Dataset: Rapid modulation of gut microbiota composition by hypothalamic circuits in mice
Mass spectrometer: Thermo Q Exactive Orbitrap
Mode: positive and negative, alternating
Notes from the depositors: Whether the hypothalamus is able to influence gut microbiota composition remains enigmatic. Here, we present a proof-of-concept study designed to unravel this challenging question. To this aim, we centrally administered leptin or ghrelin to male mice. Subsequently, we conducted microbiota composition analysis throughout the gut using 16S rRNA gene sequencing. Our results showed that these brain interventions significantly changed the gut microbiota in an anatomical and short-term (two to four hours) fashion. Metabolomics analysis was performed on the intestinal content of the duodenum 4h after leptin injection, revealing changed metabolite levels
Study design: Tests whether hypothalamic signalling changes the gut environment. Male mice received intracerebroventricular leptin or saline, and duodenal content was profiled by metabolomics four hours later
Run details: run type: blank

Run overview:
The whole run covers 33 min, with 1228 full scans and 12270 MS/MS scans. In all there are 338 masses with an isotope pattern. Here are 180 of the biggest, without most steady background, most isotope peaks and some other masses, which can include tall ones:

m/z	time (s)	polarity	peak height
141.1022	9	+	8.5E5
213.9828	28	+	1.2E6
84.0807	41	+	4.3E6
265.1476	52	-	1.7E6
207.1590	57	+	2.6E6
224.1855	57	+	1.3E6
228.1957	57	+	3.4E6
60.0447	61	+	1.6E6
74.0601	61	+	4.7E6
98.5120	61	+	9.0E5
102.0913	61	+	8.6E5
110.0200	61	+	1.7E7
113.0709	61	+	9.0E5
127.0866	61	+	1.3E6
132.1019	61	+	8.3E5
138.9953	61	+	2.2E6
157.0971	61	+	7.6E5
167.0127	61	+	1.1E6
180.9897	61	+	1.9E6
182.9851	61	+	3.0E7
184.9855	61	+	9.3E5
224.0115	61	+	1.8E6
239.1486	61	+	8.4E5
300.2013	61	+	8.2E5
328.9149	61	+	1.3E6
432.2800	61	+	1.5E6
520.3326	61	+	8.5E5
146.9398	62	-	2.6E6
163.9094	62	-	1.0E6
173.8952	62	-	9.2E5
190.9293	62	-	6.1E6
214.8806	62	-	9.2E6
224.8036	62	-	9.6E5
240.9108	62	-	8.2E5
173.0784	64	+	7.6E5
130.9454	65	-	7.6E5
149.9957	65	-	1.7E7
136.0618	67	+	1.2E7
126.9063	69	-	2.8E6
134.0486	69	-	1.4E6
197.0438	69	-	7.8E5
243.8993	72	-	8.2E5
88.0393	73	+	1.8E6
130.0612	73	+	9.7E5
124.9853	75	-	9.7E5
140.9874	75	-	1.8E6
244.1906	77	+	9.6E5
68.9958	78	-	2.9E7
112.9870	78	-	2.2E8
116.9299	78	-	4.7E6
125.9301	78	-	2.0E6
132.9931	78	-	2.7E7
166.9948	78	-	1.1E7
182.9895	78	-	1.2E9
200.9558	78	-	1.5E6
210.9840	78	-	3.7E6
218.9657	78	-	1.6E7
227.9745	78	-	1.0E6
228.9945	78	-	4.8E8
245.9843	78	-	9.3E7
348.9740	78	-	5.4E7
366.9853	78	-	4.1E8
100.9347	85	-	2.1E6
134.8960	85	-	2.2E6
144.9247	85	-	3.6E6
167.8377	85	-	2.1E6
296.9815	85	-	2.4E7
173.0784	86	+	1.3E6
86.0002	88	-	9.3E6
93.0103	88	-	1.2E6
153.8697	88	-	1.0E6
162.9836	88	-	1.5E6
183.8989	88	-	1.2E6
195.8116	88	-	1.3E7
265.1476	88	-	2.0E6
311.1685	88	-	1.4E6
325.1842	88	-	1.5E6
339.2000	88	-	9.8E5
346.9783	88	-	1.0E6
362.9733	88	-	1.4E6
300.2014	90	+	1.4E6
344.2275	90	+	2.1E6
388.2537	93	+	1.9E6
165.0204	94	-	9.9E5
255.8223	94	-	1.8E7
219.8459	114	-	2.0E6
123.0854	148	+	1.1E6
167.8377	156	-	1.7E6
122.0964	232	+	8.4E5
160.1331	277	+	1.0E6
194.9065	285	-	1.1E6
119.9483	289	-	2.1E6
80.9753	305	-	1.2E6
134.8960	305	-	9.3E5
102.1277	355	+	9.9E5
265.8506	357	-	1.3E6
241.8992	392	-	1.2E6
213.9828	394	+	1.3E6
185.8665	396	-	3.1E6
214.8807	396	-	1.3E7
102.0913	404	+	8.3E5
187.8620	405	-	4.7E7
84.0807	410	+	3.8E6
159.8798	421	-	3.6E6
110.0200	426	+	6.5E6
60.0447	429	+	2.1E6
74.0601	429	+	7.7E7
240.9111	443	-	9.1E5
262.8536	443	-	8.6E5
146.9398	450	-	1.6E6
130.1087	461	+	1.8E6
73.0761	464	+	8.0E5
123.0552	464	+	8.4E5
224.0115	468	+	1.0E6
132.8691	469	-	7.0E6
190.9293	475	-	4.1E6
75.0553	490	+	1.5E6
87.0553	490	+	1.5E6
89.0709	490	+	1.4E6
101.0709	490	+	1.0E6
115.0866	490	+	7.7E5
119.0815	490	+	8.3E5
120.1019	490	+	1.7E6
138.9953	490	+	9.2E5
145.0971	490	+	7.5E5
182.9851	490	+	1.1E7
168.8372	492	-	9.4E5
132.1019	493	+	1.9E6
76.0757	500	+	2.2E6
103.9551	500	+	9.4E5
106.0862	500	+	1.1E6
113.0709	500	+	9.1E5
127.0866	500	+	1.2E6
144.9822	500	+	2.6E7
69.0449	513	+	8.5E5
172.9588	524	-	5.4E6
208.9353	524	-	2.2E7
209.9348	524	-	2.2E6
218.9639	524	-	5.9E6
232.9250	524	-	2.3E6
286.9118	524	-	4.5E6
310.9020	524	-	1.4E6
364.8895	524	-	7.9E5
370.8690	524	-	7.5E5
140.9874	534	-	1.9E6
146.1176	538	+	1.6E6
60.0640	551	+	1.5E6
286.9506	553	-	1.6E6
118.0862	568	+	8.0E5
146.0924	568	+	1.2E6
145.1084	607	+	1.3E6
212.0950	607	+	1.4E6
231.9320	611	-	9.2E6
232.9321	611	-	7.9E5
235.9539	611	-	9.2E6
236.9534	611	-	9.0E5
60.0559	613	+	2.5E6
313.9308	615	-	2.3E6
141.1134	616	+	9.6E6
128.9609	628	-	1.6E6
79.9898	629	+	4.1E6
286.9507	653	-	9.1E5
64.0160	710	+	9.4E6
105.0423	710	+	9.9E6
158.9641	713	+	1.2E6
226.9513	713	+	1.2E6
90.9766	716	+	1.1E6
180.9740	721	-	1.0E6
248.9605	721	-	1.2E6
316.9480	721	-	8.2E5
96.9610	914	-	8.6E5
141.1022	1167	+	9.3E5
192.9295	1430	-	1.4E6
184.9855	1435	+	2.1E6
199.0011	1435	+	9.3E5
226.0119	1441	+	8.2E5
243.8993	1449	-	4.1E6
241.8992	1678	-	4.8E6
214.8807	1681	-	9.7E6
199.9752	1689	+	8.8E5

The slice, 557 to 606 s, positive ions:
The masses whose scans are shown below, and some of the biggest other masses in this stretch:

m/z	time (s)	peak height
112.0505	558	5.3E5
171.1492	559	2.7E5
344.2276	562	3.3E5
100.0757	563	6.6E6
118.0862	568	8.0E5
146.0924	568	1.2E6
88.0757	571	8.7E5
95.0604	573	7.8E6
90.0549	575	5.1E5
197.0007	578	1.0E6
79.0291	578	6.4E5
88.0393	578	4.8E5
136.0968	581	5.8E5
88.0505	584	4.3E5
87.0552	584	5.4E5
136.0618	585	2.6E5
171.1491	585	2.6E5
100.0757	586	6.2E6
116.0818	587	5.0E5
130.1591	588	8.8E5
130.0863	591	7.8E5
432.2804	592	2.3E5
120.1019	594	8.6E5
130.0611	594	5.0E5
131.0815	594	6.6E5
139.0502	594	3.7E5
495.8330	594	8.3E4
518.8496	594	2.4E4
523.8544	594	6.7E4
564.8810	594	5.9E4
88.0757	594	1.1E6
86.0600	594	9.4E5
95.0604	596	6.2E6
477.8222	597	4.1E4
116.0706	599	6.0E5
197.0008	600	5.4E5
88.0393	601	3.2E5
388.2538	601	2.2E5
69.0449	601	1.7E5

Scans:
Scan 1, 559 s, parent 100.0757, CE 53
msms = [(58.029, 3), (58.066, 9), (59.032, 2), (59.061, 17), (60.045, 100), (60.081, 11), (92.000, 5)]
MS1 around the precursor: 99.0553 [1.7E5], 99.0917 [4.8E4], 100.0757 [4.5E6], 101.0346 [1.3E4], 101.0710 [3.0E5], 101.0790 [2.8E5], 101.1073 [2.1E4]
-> Composition C5H10NO+; not identified further. Estimated probability 1.00.
Peak assignments:
- m/z 60.045 C2H6NO+
- m/z 58.066 C3H8N+

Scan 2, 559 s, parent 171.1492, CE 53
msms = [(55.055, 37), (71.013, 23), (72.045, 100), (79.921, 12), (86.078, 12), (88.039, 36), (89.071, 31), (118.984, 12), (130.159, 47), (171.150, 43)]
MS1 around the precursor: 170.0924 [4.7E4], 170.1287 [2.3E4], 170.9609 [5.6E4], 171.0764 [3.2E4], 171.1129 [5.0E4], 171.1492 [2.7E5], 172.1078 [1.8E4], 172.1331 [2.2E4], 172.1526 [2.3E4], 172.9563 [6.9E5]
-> Tentative composition C9H19N2O+. Estimated probability 0.86.
Possible structures for C9H18N2O [M+H]+ (probability):
- 16% 3-Cyclohexyl-1,1-dimethylurea, CN(C)C(=O)NC1CCCCC1
- 84% not listed
Peak assignments:
- m/z 171.150 precursor
- m/z 89.071 C3H9N2O+
- m/z 72.045 C3H6NO+
- m/z 55.055 C4H7+

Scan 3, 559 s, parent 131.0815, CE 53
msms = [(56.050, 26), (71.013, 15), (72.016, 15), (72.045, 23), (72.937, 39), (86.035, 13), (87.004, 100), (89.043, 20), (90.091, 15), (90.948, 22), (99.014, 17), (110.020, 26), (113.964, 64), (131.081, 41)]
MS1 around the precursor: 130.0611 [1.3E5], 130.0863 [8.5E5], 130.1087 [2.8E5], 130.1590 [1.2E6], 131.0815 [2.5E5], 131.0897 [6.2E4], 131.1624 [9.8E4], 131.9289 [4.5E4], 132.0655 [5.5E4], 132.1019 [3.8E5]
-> Composition C5H11N2O2+; not identified further. A better scan would help confirm this. Some main peaks are unassigned, so the spectrum may be mixed.

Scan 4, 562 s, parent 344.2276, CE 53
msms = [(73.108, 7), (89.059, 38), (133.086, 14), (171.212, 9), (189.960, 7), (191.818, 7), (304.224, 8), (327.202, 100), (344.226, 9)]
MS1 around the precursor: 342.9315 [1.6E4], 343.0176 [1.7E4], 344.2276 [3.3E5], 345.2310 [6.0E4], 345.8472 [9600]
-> Likely heptaethylene glycol, OCCOCCOCCOCCOCCOCCOCCO or a close isomer (C14H30O8, [M+NH4]+). Estimated probability 0.73. Likely class: Organooxygen compounds.
Possible structures for C14H30O8 [M+NH4]+ (probability):
- 45% heptaethylene glycol, OCCOCCOCCOCCOCCOCCOCCO
- 55% not listed
Peak assignments:
- m/z 344.226 precursor
- m/z 327.202 C14H31O8+
- m/z 133.086 C6H13O3+
- m/z 89.059 C4H9O2+

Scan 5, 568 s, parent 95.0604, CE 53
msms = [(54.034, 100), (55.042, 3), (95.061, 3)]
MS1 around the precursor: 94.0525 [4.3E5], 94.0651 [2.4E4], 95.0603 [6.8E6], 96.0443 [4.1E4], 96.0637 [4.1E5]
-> Composition C5H7N2+; not identified further. Estimated probability 1.00.
Peak assignments:
- m/z 95.061 precursor
- m/z 54.034 C3H4N+

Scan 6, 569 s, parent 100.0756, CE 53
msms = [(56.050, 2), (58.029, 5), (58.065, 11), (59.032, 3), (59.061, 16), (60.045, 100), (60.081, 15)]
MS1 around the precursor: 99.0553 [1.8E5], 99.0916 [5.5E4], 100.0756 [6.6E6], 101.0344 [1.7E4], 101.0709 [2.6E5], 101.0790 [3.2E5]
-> Composition C5H10NO+; not identified further. Estimated probability 1.00.
Peak assignments:
- m/z 60.045 C2H6NO+
- m/z 58.065 C3H8N+
- m/z 58.029 C2H4NO+

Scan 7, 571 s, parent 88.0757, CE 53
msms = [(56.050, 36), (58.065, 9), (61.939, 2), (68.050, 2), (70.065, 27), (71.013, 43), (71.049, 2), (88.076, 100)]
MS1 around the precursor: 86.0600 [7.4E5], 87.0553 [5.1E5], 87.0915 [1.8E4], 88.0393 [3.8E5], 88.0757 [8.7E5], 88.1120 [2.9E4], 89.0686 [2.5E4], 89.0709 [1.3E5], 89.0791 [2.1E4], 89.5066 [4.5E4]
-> Likely formula C4H9NO ([M+H]+, ion C4H10NO+). A better scan would help confirm this. Estimated probability 0.86.
Possible structures for C4H9NO [M+H]+ (probability):
- 15% 2-(1-Aziridinyl)ethanol, OCCN1CC1
- 5% pyrrolidin-3-ol, OC1CCNC1
- 5% Morpholine, C1COCCN1
- 3% 3-aminobutan-2-one, CC(=O)C(C)N
- 72% not listed
Peak assignments:
- m/z 88.076 precursor
- m/z 71.049 C4H7O+
- m/z 70.065 C4H8N+
- m/z 58.065 C3H8N+
- m/z 56.050 C3H6N+

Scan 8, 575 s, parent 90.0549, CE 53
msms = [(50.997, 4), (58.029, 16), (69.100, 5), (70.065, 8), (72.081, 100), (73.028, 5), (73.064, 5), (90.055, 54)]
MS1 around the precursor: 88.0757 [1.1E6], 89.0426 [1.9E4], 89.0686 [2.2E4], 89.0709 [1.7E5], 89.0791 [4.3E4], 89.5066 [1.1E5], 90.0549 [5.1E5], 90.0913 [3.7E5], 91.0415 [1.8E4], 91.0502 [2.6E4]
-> Composition C3H8NO2+; not identified further.

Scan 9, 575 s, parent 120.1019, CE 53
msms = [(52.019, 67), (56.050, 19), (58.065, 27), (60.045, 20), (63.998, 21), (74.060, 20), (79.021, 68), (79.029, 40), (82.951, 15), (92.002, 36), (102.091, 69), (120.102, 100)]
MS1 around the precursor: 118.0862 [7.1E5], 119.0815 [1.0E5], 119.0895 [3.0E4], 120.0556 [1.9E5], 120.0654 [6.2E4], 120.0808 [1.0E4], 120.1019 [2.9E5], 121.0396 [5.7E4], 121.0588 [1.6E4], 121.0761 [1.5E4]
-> Likely formula C5H13NO2 ([M+H]+, ion C5H14NO2+).

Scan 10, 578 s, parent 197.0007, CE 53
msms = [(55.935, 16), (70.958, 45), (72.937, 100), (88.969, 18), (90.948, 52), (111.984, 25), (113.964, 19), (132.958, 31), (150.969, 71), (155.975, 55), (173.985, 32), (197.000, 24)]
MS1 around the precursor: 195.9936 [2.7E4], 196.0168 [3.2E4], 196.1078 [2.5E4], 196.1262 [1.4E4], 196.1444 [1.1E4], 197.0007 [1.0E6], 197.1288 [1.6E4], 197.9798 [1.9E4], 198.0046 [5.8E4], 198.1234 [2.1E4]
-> Likely inorganic or metal-containing ion. Estimated probability 0.80.

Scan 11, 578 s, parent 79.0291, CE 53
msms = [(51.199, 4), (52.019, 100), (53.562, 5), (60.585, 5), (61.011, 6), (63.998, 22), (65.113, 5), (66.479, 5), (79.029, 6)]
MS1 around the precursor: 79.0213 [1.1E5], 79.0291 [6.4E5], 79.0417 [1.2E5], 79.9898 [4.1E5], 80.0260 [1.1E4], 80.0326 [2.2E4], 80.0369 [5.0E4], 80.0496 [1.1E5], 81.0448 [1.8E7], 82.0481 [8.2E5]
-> Likely formula C4H2N2 ([M+H]+, ion C4H3N2+). Estimated probability 0.97.
Possible structures for C4H2N2 [M+H]+ (probability):
- 23% fumaronitrile, N#CC=CC#N
- 77% not listed
Peak assignments:
- m/z 79.029 precursor
- m/z 52.019 C3H2N+

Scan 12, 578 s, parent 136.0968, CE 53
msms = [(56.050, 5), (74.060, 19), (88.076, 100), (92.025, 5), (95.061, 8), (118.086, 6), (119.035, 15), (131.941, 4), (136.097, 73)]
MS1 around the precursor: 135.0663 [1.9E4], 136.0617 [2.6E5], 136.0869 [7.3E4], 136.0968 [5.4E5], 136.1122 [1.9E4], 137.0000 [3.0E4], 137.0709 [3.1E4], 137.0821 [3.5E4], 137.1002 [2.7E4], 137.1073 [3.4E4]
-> Composition C5H14NO3+; not identified further. Estimated probability 1.00.
Peak assignments:
- m/z 136.097 precursor
- m/z 118.086 C5H12NO2+
- m/z 88.076 C4H10NO+
- m/z 74.060 C3H8NO+
- m/z 56.050 C3H6N+

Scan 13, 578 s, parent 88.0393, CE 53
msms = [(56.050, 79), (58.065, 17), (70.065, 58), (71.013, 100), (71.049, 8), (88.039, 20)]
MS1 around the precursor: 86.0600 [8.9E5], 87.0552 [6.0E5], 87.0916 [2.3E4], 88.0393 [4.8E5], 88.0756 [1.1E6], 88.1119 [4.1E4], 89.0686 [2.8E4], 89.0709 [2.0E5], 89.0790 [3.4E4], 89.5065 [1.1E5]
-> Composition C3H6NO2+; not identified further. The spectrum may be mixed.

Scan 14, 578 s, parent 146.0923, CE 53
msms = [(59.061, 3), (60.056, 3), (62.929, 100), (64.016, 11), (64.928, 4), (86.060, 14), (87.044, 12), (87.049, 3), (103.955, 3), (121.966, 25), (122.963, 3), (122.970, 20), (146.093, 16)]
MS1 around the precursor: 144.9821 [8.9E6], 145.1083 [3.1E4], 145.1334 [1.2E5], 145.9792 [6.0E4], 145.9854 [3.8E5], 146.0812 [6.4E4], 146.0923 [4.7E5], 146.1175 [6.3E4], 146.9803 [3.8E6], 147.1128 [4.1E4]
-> Composition C5H12N3O2+; not identified further. A better scan would help confirm this. Some main peaks are unassigned, so the spectrum may be mixed. The spectrum may be mixed.

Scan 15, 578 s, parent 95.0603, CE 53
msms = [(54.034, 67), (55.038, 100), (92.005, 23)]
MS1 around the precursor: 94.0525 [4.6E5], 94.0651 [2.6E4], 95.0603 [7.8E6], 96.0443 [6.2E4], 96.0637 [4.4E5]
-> Composition C5H7N2+; not identified further. Possibly formed in the source. Some main peaks are unassigned, so the spectrum may be mixed.

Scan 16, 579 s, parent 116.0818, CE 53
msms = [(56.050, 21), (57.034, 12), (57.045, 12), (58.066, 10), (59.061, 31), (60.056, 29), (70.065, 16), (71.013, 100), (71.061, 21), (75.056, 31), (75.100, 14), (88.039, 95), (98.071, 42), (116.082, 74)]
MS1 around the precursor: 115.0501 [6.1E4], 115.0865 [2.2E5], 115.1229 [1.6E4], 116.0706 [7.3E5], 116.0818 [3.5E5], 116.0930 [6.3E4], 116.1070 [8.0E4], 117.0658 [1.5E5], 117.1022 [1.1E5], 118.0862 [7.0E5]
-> Composition C4H10N3O+; not identified further. A better scan would help confirm this. The spectrum may be mixed.

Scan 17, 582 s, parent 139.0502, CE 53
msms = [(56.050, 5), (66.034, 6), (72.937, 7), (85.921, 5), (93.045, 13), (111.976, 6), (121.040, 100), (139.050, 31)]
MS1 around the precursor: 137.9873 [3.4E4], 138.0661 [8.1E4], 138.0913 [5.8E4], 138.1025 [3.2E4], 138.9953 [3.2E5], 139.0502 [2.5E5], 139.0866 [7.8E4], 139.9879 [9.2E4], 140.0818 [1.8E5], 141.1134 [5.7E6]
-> Likely Urocanic acid, O=C(O)C=Cc1cnc[nH]1 or a close isomer (C6H6N2O2, [M+H]+). Estimated probability 0.72. Likely class: Azoles. The spectrum may be mixed.
Possible structures for C6H6N2O2 [M+H]+ (probability):
- 39% Urocanic acid, O=C(O)C=Cc1cnc[nH]1
- 61% not listed
Peak assignments:
- m/z 139.050 precursor
- m/z 121.040 C6H5N2O+
- m/z 93.045 C5H5N2+
- m/z 66.034 C4H4N+
- m/z 56.050 C3H6N+

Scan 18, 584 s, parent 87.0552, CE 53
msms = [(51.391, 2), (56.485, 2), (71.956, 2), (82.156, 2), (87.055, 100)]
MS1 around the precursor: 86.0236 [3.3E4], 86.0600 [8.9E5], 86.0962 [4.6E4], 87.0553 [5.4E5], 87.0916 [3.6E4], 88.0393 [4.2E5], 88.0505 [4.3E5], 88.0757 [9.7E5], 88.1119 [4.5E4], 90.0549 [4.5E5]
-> Composition C3H7N2O+; not identified further. Possibly formed in the source.

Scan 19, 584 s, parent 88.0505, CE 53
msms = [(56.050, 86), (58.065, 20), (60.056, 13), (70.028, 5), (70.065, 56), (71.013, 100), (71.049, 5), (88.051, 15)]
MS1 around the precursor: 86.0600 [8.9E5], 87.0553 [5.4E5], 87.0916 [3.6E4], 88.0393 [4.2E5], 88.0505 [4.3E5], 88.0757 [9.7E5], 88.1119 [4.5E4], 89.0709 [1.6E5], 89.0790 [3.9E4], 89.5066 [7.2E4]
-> Unknown. The spectrum may be mixed.

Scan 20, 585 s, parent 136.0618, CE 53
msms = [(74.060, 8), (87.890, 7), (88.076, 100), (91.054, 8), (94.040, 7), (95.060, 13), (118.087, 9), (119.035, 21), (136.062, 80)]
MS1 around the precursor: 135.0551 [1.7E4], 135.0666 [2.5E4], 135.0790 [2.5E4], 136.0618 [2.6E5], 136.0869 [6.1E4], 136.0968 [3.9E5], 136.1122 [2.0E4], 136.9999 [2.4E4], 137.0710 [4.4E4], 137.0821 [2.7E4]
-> Tentative composition C5H6N5+. The spectrum may be mixed.

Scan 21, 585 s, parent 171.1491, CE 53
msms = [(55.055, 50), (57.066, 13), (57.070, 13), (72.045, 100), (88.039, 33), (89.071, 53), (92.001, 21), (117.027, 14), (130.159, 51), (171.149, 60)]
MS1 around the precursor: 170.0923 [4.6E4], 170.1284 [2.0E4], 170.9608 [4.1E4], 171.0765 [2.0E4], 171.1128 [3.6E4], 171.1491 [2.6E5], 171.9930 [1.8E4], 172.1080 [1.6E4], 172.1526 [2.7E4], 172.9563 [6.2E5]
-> Likely formula C9H18N2O ([M+H]+, ion C9H19N2O+). Estimated probability 0.91.
Possible structures for C9H18N2O [M+H]+ (probability):
- 10% 3-Cyclohexyl-1,1-dimethylurea, CN(C)C(=O)NC1CCCCC1
- 9% N,N,4,4,6-pentamethyl-5,6-dihydro-1,3-oxazin-2-amine, CC1CC(C)(C)N=C(N(C)C)O1
- 81% not listed
Peak assignments:
- m/z 171.149 precursor
- m/z 89.071 C3H9N2O+
- m/z 72.045 C3H6NO+
- m/z 57.070 C4H9+
- m/z 55.055 C4H7+

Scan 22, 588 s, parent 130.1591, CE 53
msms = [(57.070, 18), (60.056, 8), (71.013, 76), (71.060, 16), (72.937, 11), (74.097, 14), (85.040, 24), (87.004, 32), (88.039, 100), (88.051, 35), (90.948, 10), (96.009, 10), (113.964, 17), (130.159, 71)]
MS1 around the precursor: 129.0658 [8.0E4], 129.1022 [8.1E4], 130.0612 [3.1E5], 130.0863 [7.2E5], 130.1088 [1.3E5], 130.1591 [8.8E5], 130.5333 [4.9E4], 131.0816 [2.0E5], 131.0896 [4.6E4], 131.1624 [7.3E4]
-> Composition C8H20N+; not identified further. Some main peaks are unassigned, so the spectrum may be mixed. The spectrum may be mixed.

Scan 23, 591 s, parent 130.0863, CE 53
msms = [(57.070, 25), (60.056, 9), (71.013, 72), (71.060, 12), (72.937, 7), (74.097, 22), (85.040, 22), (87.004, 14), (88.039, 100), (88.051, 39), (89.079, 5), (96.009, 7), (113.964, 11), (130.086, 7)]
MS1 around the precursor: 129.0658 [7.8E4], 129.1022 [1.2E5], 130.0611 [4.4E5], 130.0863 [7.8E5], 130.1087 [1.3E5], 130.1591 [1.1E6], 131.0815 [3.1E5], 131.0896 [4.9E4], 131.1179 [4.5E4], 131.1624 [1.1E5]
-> Likely formula C6H11NO2 ([M+H]+, ion C6H12NO2+). A better scan would help confirm this. Estimated probability 0.80. The spectrum may be mixed.
Possible structures for C6H11NO2 [M+H]+ (probability):
- 6% 2-imino-4-methylpentanoic acid, CC(C)CC(=N)C(=O)O
- 5% 3-oxo-N-propan-2-ylpropanamide, CC(C)NC(=O)CC=O
- 4% 3-(propylamino)prop-2-enoic acid, CCCNC=CC(=O)O
- 85% not listed
Peak assignments:
- m/z 130.086 precursor
- m/z 88.039 C3H6NO2+
- m/z 74.097 C4H12N+
- m/z 71.013 C3H3O2+
- m/z 57.070 C4H9+

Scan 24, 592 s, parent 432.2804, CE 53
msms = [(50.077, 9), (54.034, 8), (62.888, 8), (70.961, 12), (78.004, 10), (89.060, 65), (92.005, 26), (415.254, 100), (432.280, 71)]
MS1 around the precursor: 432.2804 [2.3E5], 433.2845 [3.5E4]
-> Likely Nonaethylene glycol, OCCOCCOCCOCCOCCOCCOCCOCCOCCO or a close isomer (C18H38O10, [M+NH4]+). Estimated probability 0.71.
Possible structures for C18H38O10 [M+NH4]+ (probability):
- 26% Nonaethylene glycol, OCCOCCOCCOCCOCCOCCOCCOCCOCCO
- 74% not listed
Peak assignments:
- m/z 432.280 precursor
- m/z 415.254 C18H39O10+
- m/z 89.060 C4H9O2+

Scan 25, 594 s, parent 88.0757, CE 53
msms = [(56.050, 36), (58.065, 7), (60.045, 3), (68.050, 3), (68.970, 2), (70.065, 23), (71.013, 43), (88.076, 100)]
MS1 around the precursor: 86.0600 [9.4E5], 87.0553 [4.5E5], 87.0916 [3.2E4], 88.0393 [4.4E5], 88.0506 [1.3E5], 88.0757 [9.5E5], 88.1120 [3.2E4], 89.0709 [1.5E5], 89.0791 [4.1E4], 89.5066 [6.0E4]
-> Likely formula C4H9NO ([M+H]+, ion C4H10NO+). A better scan would help confirm this. Estimated probability 0.86.
Possible structures for C4H9NO [M+H]+ (probability):
- 15% 2-(1-Aziridinyl)ethanol, OCCN1CC1
- 5% pyrrolidin-3-ol, OC1CCNC1
- 5% Morpholine, C1COCCN1
- 3% 3-aminobutan-2-one, CC(=O)C(C)N
- 72% not listed
Peak assignments:
- m/z 88.076 precursor
- m/z 70.065 C4H8N+
- m/z 60.045 C2H6NO+
- m/z 58.065 C3H8N+
- m/z 56.050 C3H6N+

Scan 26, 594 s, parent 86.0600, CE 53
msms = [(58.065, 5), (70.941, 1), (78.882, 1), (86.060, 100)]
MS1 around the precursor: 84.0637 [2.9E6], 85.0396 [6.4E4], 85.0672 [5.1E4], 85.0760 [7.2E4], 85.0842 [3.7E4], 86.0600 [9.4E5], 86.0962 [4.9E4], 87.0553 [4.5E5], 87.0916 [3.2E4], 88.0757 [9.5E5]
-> Composition C4H8NO+; not identified further. Estimated probability 0.98.
Possible structures for C4H7NO [M+H]+ (probability):
- 9% 1,3-dimethylaziridin-2-one, CC1C(=O)N1C
- 4% 3-ethylaziridin-2-one, CCC1NC1=O
- 87% not listed
Peak assignments:
- m/z 86.060 precursor
- m/z 58.065 C3H8N+

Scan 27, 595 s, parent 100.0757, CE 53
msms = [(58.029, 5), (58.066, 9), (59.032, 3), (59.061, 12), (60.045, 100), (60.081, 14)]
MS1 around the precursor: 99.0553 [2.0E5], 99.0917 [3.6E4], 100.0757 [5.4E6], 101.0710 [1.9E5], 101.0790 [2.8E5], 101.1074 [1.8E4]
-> Composition C5H10NO+; not identified further. Estimated probability 1.00.
Peak assignments:
- m/z 60.045 C2H6NO+
- m/z 58.066 C3H8N+
- m/z 58.029 C2H4NO+

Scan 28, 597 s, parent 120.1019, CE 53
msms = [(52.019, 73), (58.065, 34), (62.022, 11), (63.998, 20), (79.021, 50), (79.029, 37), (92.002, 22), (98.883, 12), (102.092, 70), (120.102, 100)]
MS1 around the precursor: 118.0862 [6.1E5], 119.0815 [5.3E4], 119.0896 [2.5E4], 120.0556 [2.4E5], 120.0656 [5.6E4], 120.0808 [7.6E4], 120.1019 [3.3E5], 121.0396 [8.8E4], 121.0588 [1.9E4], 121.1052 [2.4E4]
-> Likely formula C5H13NO2 ([M+H]+, ion C5H14NO2+). The spectrum may be mixed.

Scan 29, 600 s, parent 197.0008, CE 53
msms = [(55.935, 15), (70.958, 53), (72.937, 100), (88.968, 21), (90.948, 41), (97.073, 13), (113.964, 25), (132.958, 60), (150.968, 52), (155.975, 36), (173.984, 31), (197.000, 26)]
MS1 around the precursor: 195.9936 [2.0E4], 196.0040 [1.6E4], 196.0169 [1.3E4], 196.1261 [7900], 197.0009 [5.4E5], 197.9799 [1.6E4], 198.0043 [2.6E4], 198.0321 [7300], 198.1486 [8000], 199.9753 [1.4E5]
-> Likely inorganic or metal-containing ion. Estimated probability 0.80.

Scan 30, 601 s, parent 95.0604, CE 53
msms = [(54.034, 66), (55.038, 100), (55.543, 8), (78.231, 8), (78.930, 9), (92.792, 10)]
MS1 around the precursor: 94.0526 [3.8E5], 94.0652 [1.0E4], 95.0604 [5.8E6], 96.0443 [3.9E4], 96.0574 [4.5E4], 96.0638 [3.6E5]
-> Tentative composition C5H7N2+. Some main peaks are unassigned, so the spectrum may be mixed.

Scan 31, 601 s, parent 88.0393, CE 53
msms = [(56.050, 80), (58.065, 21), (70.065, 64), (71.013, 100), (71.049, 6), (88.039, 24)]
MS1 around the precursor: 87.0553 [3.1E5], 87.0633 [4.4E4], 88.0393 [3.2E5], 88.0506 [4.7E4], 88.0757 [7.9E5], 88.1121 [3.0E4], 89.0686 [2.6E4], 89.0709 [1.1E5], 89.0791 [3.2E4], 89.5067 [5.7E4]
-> Composition C3H6NO2+; not identified further. The spectrum may be mixed.

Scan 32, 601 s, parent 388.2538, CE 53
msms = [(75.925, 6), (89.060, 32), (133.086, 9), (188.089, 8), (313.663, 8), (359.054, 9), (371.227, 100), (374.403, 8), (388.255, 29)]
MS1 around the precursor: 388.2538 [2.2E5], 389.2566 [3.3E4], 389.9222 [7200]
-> Likely Octaethylene glycol, OCCOCCOCCOCCOCCOCCOCCOCCO or a close isomer (C16H34O9, [M+NH4]+). Estimated probability 0.89. Likely class: Organooxygen compounds.
Possible structures for C16H34O9 [M+NH4]+ (probability):
- 44% Octaethylene glycol, OCCOCCOCCOCCOCCOCCOCCOCCO
- 56% not listed
Peak assignments:
- m/z 388.255 precursor
- m/z 371.227 C16H35O9+
- m/z 133.086 C6H13O3+
- m/z 89.060 C4H9O2+

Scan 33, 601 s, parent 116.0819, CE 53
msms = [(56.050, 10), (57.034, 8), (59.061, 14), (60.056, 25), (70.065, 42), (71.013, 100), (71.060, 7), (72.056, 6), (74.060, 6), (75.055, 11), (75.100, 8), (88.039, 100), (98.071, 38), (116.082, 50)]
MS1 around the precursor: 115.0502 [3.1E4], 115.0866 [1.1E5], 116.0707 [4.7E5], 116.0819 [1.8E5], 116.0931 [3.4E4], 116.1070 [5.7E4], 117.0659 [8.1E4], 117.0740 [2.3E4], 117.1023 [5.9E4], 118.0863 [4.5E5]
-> Tentative composition C4H10N3O+. The call may need more than this one scan. The spectrum may be mixed.

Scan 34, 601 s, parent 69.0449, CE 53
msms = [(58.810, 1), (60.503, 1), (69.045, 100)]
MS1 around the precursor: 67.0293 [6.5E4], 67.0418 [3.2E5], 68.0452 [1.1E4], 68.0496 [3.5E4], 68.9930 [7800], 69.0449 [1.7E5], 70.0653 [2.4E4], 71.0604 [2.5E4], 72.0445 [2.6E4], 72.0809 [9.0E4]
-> Composition C3H5N2+; not identified further. Possibly formed in the source.

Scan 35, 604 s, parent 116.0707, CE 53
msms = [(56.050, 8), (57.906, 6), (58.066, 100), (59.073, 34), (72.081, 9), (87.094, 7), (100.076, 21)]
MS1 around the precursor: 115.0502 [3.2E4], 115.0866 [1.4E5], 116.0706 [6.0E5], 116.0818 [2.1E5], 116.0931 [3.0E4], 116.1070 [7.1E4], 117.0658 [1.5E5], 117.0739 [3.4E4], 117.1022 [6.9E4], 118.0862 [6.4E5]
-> Composition C5H10NO2+; not identified further. Estimated probability 1.00.
Peak assignments:
- m/z 72.081 C4H10N+
- m/z 58.066 C3H8N+
- m/z 56.050 C3H6N+

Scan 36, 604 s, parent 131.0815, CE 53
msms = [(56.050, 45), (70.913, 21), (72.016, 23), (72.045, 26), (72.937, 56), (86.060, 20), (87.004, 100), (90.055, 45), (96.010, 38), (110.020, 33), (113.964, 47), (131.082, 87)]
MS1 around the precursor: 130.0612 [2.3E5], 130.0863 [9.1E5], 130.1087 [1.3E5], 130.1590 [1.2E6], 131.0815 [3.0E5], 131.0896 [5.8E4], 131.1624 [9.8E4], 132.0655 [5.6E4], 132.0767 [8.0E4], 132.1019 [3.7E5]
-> Composition C5H11N2O2+; not identified further. A better scan would help confirm this. Some main peaks are unassigned, so the spectrum may be mixed.

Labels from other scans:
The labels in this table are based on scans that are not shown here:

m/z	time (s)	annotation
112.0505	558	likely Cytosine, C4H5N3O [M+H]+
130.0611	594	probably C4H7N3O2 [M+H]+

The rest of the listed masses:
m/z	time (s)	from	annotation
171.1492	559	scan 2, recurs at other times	tentatively C9H19N2O+ (perhaps background, or a peak's tail)
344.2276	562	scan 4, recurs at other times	likely heptaethylene glycol or an isomer, C14H30O8 [M+NH4]+, usually a lab contaminant (perhaps background, or a peak's tail)
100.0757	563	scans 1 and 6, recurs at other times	C5H10NO+ (perhaps background, or a peak's tail)
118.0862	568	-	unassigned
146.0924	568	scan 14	probably C5H12N3O2+ (the spectrum may be mixed)
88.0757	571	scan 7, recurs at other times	probably C4H9NO [M+H]+ (perhaps background, or a peak's tail)
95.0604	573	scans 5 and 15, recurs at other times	C5H7N2+ (perhaps background, or a peak's tail)
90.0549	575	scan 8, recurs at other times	probably C3H8NO2+ (perhaps background, or a peak's tail)
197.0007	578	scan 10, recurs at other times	probably an inorganic or metal-containing ion (perhaps background, or a peak's tail)
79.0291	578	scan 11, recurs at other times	probably C4H2N2 [M+H]+ (perhaps background, or a peak's tail)
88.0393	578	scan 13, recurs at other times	probably C3H6NO2+ (the spectrum may be mixed) (perhaps background, or a peak's tail)
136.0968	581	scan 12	C5H14NO3+
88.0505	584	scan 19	unassigned
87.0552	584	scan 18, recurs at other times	probably C3H7N2O+ (perhaps background, or a peak's tail)
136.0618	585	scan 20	tentatively C5H6N5+ (the spectrum may be mixed)
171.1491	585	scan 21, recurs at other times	probably C9H18N2O [M+H]+ (perhaps background, or a peak's tail)
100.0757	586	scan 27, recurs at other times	C5H10NO+ (perhaps background, or a peak's tail)
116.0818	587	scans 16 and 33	probably C4H10N3O+ (the spectrum may be mixed)
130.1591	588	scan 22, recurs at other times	probably C8H20N+ (the spectrum may be mixed) (perhaps background, or a peak's tail)
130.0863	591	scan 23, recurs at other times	probably C6H11NO2 [M+H]+ (the spectrum may be mixed) (perhaps background, or a peak's tail)
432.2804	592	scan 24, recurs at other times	likely Nonaethylene glycol or an isomer, C18H38O10 [M+NH4]+, usually a lab contaminant (perhaps background, or a peak's tail)
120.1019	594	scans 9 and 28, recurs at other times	probably C5H13NO2 [M+H]+ (perhaps background, or a peak's tail)
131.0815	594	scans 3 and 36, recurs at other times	probably C5H11N2O2+ (the spectrum may be mixed) (perhaps background, or a peak's tail)
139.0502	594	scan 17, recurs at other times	likely Urocanic acid or an isomer, C6H6N2O2 [M+H]+ (the spectrum may be mixed) (perhaps background, or a peak's tail)
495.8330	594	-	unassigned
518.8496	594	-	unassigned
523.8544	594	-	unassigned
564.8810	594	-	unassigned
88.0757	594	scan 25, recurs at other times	probably C4H9NO [M+H]+ (perhaps background, or a peak's tail)
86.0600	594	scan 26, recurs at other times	C4H8NO+ (perhaps background, or a peak's tail)
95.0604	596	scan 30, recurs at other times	tentatively C5H7N2+ (the spectrum may be mixed) (perhaps background, or a peak's tail)
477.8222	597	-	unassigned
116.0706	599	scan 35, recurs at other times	C5H10NO2+ (perhaps background, or a peak's tail)
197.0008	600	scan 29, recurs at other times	probably an inorganic or metal-containing ion (perhaps background, or a peak's tail)
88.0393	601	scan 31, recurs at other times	probably C3H6NO2+ (the spectrum may be mixed) (perhaps background, or a peak's tail)
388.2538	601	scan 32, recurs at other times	likely Octaethylene glycol or an isomer, C16H34O9 [M+NH4]+, usually a lab contaminant (perhaps background, or a peak's tail)
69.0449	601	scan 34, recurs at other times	probably C3H5N2+ (perhaps background, or a peak's tail)